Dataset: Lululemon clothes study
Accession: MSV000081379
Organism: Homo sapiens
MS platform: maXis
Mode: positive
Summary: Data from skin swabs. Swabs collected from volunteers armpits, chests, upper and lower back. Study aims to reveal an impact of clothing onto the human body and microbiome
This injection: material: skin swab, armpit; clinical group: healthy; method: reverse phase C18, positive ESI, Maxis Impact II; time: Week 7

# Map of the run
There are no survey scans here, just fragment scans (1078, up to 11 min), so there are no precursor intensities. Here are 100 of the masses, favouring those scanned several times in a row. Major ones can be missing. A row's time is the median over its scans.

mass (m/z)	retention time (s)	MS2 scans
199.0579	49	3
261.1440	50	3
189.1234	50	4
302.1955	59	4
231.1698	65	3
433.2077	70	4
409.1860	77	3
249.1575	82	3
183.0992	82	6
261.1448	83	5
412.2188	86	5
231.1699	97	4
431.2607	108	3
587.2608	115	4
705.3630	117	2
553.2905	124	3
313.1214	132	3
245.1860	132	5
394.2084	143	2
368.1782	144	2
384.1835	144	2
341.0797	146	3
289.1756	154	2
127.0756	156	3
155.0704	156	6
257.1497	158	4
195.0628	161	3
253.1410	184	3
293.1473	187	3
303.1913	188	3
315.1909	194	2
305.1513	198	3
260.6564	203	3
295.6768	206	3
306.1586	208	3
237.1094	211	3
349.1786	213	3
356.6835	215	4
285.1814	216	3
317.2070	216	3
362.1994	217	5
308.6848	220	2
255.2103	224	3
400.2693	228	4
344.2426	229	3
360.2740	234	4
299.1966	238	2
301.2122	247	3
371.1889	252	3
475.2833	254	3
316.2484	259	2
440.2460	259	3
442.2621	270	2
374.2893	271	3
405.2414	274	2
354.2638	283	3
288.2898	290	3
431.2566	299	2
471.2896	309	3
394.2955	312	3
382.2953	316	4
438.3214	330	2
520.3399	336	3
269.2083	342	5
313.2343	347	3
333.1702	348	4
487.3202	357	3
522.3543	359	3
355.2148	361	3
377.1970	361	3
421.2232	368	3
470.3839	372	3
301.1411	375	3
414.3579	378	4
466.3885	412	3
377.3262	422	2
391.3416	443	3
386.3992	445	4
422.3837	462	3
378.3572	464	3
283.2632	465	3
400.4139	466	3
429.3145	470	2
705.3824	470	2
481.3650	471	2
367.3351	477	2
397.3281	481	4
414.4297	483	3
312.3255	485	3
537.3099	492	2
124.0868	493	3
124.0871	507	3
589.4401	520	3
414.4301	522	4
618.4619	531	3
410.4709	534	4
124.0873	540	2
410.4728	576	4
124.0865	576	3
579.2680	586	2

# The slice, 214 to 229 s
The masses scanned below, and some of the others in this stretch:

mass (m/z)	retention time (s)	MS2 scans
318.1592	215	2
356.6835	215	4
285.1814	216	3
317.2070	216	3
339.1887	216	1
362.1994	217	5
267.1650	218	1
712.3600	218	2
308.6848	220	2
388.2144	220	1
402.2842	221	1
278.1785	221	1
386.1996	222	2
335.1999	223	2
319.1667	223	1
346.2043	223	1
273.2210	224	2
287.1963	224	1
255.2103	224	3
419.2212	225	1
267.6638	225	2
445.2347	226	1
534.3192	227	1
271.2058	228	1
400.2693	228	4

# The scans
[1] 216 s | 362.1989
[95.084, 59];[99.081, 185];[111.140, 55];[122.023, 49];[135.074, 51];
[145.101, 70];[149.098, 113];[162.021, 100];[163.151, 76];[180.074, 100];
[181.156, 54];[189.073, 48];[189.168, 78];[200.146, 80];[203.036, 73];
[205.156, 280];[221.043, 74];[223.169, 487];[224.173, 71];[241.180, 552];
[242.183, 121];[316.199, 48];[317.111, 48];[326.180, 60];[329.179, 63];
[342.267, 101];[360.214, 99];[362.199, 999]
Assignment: Losses from the precursor: 2 H2O to 326.180, C6H10O5 to 200.146. Tentative composition C17H32NO5S+.

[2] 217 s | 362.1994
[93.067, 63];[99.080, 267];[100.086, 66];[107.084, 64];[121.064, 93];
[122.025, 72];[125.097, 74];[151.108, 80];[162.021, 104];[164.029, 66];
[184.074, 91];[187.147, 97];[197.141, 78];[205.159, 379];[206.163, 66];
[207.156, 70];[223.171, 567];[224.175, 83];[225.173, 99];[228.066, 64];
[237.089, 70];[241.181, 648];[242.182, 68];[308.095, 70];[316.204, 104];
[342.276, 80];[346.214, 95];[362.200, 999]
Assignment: Formula candidates: C17H32NO5S+, score 0.18. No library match.

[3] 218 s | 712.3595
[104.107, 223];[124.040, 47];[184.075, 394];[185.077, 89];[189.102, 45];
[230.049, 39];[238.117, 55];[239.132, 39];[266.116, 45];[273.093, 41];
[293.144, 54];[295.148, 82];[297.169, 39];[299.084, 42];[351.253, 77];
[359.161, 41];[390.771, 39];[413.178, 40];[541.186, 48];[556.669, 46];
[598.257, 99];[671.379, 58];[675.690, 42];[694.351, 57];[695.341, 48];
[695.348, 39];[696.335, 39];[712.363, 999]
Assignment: Losses from the precursor: H2O to 694.351. Small ions: 104.107 C5H14NO+. Possible markers: 104.107 (choline). Formula candidates: C41H50N3O8+, score 0.14. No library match.

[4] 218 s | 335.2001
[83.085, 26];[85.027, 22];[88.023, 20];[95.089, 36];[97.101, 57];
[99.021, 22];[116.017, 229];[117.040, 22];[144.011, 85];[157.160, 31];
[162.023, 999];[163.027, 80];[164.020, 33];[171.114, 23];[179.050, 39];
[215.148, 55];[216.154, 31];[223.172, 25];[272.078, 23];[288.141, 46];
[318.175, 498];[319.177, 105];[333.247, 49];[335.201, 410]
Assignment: Losses from the precursor: NH3 to 318.175. Tentative composition C15H31N2O4S+.

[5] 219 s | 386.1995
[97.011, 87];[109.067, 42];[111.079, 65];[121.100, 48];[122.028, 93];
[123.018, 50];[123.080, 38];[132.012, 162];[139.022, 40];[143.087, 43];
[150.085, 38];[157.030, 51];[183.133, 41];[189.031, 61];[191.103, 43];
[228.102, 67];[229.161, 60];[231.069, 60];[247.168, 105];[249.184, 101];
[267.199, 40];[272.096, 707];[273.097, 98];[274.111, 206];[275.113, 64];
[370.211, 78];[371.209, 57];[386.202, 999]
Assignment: Formula candidates: C19H32NO5S+, score 0.60. If right, neutral C19H31NO5S, [M+H]+. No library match.

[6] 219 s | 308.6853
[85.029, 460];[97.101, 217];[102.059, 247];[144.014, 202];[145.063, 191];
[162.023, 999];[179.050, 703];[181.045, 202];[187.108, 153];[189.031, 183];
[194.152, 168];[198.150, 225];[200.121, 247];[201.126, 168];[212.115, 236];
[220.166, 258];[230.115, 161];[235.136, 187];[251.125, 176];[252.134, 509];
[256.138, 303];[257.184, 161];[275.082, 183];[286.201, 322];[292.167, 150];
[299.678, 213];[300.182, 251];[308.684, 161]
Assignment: Small ions: 97.101 C7H13+, 85.029 C4H5O2+. Formula: undetermined. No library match.

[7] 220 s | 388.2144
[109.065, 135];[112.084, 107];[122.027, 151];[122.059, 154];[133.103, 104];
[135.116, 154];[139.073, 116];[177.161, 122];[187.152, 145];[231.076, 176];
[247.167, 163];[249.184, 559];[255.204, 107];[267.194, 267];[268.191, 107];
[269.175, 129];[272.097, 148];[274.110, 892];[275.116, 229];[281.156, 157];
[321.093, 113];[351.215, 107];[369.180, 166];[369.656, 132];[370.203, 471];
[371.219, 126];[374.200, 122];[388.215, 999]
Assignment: Losses from the precursor: H2O to 370.203. Formula candidates: C19H34NO5S+, score 0.77. If right, neutral C19H33NO5S, [M+H]+. Under C19H34NO5S+: fragments: 370.203 C19H32NO4S+, 274.110 C12H20NO4S+, 267.194 C16H27O3+, 249.184 C16H25O2+. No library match.

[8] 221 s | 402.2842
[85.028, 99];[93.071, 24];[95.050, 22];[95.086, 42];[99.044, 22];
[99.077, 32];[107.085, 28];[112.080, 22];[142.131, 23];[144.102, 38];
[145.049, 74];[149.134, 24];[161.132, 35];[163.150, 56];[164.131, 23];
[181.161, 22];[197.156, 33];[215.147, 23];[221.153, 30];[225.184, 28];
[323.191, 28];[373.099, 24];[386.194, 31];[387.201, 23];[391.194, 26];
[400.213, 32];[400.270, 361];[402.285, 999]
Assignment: Formula candidates: C21H40NO6+, score 0.54. Under C21H40NO6+: assigned product ions: 197.156 C12H21O2+, 161.132 C12H17+, 145.049 C6H9O4+, 144.102 C7H14NO2+, 95.086 C7H11+, 85.028 C4H5O2+. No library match.

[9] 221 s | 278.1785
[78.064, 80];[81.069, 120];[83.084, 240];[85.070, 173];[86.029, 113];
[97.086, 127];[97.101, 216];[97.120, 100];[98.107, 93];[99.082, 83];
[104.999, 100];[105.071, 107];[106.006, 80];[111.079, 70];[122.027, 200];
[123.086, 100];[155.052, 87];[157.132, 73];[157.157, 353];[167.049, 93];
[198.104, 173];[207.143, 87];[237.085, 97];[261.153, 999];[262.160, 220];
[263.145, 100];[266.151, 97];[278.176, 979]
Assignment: Losses from the precursor: NH3 to 261.153. C13H28NO3S+; most likely C13H27NO3S as [M+H]+. No structure assigned. This scan alone may not settle the call.
Possible structures for C13H27NO3S [M+H]+ (probability): 0.37 2-amino-3-(10-hydroxydecylsulfanyl)propanoic acid, NC(CSCCCCCCCCCCO)C(=O)O | 0.03 CCCCCCCC(CCO)SCC(N)C(=O)O (in silico) | 0.60 other

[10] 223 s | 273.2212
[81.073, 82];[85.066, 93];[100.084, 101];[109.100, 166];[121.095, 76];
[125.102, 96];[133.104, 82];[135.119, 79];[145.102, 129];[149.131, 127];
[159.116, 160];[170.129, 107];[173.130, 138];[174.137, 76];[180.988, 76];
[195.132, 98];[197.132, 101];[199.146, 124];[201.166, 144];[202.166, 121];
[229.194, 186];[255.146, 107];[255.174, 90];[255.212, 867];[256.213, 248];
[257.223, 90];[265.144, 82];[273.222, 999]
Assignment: Composition C19H29O+; not identified further.
Possible structures for C19H28O [M+H]+ (probability): 0.11 5a-Androst-3-en-17-one, CC12CCC3C(CCC4C=CCCC43C)C1CCC2=O | 0.04 2-Androstenone, CC12CCC3C(CCC4CC=CCC43C)C1CCC2=O | 0.03 CC12CCC3C(CC=C4CCCCC43C)C1CCC2=O | 0.82 other

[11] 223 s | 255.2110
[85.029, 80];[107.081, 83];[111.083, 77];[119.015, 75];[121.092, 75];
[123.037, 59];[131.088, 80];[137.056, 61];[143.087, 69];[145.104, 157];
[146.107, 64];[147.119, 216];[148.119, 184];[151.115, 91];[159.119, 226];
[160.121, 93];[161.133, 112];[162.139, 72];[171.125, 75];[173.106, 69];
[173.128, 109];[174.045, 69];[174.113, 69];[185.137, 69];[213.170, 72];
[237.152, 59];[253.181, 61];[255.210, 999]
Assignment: Tentative composition C19H27+. This ion alone may not settle the call.

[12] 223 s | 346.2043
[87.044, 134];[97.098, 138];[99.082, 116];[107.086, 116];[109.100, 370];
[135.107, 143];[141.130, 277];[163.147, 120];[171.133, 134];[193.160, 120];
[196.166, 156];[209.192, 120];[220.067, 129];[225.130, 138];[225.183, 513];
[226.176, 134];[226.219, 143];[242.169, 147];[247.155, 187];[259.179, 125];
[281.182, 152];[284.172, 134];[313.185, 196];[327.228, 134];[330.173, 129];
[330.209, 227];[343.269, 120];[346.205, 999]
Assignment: Small ions: 107.086 C8H11+, 87.044 C4H7O2+. Formula: undetermined. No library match.

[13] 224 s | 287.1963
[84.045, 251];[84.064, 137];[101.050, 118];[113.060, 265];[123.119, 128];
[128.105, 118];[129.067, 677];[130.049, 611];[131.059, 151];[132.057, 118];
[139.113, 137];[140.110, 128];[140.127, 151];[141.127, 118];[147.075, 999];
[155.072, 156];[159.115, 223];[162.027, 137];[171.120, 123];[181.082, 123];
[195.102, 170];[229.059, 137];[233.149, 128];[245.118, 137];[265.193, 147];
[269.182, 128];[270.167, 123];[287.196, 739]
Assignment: Fragments: 147.075 C5H11N2O3+, 130.049 C5H8NO3+, 129.067 C5H9N2O2+. C14H27N2O4+; most likely C14H26N2O4 as [M+H]+. No structure assigned.

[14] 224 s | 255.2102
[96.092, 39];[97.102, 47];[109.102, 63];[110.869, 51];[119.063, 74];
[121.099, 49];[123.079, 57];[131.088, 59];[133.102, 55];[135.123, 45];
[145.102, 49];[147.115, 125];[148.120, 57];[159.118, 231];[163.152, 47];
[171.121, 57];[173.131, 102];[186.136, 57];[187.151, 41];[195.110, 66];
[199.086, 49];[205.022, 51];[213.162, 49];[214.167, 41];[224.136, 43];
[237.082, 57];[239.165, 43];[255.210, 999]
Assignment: Losses from the precursor: C3H6 to 213.162. Composition C19H27+; not identified further. This ion alone may not settle the call.

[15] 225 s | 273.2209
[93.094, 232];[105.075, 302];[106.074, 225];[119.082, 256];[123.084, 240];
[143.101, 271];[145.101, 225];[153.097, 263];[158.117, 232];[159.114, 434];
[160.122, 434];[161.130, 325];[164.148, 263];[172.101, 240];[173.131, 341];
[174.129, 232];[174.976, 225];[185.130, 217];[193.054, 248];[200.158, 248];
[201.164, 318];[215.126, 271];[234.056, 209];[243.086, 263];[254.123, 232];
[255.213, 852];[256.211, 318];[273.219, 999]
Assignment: Losses from the precursor: H2O to 255.213. Assigned product ions: 255.213 C19H27+, 173.131 C13H17+. Composition C19H29O+; not identified further. Some main peaks are unassigned, so the spectrum may be mixed.

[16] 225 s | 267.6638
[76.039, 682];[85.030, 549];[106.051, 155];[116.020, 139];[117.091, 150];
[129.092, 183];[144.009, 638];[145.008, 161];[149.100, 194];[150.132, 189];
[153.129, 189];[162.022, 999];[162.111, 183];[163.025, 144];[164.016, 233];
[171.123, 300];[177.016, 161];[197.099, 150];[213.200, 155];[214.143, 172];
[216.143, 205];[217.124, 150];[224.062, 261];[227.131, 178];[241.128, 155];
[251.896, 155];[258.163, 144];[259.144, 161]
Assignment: Formula: undetermined. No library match.

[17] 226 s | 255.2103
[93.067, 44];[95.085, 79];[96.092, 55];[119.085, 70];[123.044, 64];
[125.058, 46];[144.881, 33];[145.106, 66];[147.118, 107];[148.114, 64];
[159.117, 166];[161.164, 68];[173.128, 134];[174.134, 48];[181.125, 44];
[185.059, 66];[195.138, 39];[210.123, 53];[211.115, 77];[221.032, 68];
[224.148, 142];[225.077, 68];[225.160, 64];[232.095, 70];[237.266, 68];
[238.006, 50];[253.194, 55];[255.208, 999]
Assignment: Composition C19H27+; not identified further. This ion alone may not settle the call.

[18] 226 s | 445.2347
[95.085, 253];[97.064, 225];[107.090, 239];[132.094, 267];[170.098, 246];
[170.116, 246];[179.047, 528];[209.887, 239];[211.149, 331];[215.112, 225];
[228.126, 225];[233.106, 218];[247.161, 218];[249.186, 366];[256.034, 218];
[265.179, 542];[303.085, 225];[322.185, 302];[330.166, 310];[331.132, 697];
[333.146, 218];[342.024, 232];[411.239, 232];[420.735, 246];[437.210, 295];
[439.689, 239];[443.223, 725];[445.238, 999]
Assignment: C21H37N2O6S+; most likely C21H36N2O6S as [M+H]+. No structure assigned. This scan alone may not settle the call.

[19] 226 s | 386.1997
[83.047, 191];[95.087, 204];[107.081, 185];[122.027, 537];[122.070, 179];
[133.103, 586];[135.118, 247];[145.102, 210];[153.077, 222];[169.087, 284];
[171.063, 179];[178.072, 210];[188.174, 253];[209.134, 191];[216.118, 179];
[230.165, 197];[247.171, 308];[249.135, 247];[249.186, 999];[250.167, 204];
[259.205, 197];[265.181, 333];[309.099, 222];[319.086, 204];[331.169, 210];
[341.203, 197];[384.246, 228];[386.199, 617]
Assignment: Tentative composition C19H32NO5S+. This ion alone may not settle the call.

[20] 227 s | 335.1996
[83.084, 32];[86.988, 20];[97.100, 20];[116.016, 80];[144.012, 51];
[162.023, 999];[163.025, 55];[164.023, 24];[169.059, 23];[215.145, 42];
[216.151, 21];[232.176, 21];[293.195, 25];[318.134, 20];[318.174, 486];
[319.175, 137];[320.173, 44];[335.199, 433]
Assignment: Losses from the precursor: NH3 to 318.174. Tentative composition C15H31N2O4S+.

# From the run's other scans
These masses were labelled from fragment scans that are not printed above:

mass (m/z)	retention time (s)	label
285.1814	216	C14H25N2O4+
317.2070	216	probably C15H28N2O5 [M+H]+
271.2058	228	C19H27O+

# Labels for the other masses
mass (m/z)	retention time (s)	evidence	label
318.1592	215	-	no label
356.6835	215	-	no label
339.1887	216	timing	probably [M+Na]+ of the molecule that gives 317.2070 (C15H28N2O5)
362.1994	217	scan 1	tentatively C17H32NO5S+
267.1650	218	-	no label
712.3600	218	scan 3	no label
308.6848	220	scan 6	no label
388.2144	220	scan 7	no label
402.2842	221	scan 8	no label
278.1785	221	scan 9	probably C13H27NO3S [M+H]+
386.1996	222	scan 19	tentatively C19H32NO5S+
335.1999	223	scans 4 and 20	tentatively C15H31N2O4S+
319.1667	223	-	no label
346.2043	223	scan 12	no label
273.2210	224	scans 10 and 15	C19H29O+
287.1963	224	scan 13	probably C14H26N2O4 [M+H]+
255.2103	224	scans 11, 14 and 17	tentatively C19H27+
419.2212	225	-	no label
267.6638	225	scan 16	no label
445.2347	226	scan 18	probably C21H36N2O6S [M+H]+
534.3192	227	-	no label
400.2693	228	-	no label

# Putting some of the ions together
- At 216 s, 2 masses probably come from one molecule, C15H28N2O5: 317.2070 [M+H]+ and 339.1887 [M+Na]+.